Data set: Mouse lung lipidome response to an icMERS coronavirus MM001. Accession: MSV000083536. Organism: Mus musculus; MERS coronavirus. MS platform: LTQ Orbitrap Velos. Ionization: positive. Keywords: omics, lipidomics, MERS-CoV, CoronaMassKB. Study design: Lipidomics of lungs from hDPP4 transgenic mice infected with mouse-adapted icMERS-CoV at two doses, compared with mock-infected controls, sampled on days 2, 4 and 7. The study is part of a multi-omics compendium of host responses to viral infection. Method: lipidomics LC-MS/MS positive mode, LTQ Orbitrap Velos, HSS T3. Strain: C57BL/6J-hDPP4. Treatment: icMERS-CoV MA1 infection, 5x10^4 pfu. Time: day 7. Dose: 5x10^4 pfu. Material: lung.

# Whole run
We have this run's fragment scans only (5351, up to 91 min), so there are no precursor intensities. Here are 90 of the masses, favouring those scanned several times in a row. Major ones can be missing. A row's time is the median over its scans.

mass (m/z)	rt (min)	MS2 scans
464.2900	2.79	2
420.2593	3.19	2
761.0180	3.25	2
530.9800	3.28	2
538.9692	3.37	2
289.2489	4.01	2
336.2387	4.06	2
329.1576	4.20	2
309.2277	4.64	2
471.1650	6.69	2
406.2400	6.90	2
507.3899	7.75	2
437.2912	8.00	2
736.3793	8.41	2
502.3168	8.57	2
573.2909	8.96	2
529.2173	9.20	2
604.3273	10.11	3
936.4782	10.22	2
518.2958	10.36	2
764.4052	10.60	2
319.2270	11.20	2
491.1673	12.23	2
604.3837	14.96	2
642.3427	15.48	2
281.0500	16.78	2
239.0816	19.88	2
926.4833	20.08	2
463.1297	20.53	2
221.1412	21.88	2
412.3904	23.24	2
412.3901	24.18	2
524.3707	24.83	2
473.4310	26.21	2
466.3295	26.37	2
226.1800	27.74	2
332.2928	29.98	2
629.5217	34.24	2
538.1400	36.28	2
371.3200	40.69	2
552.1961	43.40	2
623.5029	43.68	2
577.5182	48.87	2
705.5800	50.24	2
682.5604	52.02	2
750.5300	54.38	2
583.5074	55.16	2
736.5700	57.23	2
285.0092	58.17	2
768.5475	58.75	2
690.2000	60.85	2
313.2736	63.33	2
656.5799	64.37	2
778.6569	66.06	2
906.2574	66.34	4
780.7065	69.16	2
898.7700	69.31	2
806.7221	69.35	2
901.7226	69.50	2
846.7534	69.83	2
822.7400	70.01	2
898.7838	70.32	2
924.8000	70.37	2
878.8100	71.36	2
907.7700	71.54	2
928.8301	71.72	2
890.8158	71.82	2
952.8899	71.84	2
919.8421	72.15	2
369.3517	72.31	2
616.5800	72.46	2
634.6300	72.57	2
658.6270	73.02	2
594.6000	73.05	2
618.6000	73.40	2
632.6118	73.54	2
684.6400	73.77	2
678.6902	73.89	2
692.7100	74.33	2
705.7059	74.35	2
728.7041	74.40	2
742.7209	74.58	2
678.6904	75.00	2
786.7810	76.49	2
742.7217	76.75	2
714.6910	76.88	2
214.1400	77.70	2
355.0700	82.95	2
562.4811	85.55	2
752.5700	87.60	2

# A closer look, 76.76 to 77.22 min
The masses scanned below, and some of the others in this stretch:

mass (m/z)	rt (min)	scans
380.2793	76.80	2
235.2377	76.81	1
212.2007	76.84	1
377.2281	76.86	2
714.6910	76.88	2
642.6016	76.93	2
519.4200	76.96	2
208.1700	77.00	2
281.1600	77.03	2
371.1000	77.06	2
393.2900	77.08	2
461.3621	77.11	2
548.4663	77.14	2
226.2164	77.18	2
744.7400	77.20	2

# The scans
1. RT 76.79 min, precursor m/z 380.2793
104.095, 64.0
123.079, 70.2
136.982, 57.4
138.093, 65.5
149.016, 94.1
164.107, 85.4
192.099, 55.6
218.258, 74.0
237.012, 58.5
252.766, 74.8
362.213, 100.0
Ion formula probably C22H38NO4+.

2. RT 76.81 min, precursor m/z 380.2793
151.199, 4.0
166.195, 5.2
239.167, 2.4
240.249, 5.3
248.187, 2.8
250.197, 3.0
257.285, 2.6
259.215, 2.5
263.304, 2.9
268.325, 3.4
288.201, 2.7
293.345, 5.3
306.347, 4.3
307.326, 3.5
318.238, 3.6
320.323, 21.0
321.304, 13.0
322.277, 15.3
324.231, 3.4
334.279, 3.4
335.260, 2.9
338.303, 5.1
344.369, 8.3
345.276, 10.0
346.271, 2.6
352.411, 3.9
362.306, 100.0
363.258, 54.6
Ion formula probably C22H38NO4+. Much of the strong signal is not assigned to this ion.

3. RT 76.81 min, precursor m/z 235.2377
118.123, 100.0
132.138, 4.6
The ion is C12H31N2O2+. This scan alone may not settle the call. Confidence 0.94.

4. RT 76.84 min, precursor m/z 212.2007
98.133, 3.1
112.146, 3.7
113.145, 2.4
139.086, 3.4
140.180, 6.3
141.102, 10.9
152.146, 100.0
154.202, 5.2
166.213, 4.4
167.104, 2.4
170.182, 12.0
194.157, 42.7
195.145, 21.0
Ion formula probably C13H26NO+. Much of the strong signal is not assigned to this ion.

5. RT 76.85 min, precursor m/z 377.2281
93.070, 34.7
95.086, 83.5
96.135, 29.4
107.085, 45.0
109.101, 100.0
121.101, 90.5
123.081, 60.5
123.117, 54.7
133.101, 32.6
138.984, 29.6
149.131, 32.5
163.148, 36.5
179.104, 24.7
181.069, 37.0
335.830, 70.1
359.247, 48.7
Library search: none. No confident formula. Small ions: 123.117 C9H15+, 121.101 C9H13+, 109.101 C8H13+, 107.085 C8H11+, 95.086 C7H11+.

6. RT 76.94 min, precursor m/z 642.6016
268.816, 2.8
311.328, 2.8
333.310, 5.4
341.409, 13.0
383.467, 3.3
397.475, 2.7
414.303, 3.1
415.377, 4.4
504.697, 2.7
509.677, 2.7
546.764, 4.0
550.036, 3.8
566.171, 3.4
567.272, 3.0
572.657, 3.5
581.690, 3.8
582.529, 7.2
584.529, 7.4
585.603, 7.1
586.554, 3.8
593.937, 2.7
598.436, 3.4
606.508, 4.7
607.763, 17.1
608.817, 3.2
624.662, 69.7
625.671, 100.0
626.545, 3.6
Ion formula probably C39H80NO5+.

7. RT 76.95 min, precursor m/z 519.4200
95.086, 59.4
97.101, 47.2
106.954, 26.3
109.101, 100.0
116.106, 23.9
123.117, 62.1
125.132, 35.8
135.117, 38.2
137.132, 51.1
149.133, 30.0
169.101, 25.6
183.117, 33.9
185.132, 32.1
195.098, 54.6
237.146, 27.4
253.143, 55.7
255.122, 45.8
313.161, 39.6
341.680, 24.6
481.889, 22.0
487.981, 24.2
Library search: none. No confident formula. Small ions: 137.132 C10H17+, 123.117 C9H15+, 109.101 C8H13+, 97.101 C7H13+, 95.086 C7H11+.

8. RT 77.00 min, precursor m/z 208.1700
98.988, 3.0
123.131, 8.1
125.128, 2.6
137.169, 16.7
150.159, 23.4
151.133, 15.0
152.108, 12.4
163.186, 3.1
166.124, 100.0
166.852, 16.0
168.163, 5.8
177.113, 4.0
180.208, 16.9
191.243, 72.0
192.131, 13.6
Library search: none. No confident formula. Neutral losses: C3H6 to 166.124, C4H8 to 152.108.

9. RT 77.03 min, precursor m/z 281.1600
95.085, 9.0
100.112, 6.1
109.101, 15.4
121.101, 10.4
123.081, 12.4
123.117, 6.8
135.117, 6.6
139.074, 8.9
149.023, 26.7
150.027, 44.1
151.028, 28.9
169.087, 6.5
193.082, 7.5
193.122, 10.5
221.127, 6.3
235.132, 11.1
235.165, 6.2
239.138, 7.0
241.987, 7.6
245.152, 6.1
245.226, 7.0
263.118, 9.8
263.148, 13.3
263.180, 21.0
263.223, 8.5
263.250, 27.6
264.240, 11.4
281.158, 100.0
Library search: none. No confident formula. Small ions: 100.112 C6H14N+.

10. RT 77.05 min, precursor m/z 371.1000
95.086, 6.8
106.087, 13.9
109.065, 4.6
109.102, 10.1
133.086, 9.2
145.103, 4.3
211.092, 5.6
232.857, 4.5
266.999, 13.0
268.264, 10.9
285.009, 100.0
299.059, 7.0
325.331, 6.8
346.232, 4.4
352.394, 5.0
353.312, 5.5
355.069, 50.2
Reads as siloxane background ion. Confidence 0.95.

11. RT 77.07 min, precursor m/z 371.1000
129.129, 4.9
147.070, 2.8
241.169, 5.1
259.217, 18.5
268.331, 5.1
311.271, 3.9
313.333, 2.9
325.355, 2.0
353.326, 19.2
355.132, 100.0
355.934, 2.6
Reads as siloxane background ion. This scan alone may not settle the call. Confidence 0.93.

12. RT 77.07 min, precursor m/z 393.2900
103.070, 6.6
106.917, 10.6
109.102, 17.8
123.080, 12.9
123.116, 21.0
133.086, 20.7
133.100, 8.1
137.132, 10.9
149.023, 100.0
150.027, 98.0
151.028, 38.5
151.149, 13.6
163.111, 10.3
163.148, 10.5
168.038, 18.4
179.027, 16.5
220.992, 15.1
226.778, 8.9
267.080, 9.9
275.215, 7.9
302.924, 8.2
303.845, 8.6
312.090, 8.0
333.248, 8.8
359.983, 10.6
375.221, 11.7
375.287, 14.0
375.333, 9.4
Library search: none. No confident formula. Small ions: 163.148 C12H19+, 151.149 C11H19+, 123.116 C9H15+, 109.102 C8H13+.

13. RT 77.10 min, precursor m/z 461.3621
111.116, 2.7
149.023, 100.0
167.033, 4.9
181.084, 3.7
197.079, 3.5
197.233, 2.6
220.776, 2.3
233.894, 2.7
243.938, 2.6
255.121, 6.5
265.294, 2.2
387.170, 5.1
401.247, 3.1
Likely formula C29H48O4 ([M+H]+, ion C29H49O4+). Confidence 0.89. Likely class: Benzene and substituted derivatives.
Chance of each structure for C29H48O4 [M+H]+: 1-O-decyl 2-O-undecyl benzene-1,2-dicarboxylate, CCCCCCCCCCCOC(=O)c1ccccc1C(=O)OCCCCCCCCCC 0.16; 2-henicosoxycarbonylbenzoic acid, CCCCCCCCCCCCCCCCCCCCCOC(=O)c1ccccc1C(=O)O 0.10; 2-O-heptan-2-yl 1-O-tetradecyl benzene-1,2-dicarboxylate, CCCCCCCCCCCCCCOC(=O)c1ccccc1C(=O)OC(C)CCCCC 0.03; other 0.71

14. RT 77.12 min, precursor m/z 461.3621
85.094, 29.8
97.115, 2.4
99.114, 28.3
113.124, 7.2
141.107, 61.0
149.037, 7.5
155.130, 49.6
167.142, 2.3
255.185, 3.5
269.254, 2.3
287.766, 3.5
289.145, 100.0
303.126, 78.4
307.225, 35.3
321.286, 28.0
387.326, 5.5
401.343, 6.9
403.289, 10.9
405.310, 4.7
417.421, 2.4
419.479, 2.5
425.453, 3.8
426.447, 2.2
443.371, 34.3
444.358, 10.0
The ion is C29H49O4+. This scan alone may not settle the call. Much of the strong signal is not assigned to this ion.

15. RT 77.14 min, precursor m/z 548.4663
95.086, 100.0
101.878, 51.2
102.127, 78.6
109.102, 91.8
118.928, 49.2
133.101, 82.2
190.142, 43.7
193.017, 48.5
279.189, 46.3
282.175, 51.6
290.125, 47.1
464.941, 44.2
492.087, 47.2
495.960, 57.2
Ion formula probably C34H62NO4+.

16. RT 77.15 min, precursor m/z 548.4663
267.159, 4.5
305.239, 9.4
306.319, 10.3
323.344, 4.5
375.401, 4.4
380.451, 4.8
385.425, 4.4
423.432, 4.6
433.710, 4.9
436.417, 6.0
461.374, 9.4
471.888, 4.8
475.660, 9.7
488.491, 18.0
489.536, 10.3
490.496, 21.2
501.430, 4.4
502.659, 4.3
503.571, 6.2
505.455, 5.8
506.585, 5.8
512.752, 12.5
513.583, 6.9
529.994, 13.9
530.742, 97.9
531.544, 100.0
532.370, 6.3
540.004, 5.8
Ion formula probably C34H62NO4+. This scan alone may not settle the call.

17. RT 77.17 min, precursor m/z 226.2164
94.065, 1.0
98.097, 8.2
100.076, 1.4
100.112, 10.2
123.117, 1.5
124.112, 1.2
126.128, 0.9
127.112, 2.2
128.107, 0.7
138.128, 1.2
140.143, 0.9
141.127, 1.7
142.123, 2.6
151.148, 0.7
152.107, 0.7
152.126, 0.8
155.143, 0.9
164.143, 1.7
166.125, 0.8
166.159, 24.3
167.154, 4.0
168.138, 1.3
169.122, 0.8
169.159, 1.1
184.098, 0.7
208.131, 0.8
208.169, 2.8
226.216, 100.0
Likely formula C14H27NO ([M+H]+, ion C14H28NO+). Confidence 0.86.

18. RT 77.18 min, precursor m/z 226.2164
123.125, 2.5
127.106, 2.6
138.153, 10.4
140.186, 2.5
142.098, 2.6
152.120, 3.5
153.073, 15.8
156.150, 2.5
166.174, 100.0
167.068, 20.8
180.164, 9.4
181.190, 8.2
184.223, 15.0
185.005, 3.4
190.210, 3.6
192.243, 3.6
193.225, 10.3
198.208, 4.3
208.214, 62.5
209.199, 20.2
The ion is C14H28NO+. This scan alone may not settle the call. Much of the strong signal is not assigned to this ion.

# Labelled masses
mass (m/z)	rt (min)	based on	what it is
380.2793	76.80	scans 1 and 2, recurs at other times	tentatively C22H38NO4+ (perhaps background, or a peak's tail)
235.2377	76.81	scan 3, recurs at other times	probably C12H31N2O2+ (perhaps background, or a peak's tail)
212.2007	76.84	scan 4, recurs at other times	tentatively C13H26NO+ (the spectrum may be mixed) (perhaps background, or a peak's tail)
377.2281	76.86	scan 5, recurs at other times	unknown (perhaps background, or a peak's tail)
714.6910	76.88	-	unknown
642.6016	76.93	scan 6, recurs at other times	tentatively C39H80NO5+ (perhaps background, or a peak's tail)
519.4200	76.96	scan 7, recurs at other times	unknown (perhaps background, or a peak's tail)
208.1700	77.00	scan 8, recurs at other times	unknown (perhaps background, or a peak's tail)
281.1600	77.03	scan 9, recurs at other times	unknown (perhaps background, or a peak's tail)
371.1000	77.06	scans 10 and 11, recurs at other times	probably a siloxane background ion (perhaps background, or a peak's tail)
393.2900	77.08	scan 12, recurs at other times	unknown (perhaps background, or a peak's tail)
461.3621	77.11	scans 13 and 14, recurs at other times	probably C29H48O4 [M+H]+ (perhaps background, or a peak's tail)
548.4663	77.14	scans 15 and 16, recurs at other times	tentatively C34H62NO4+ (perhaps background, or a peak's tail)
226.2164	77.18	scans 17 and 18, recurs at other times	probably C14H27NO [M+H]+ (perhaps background, or a peak's tail)
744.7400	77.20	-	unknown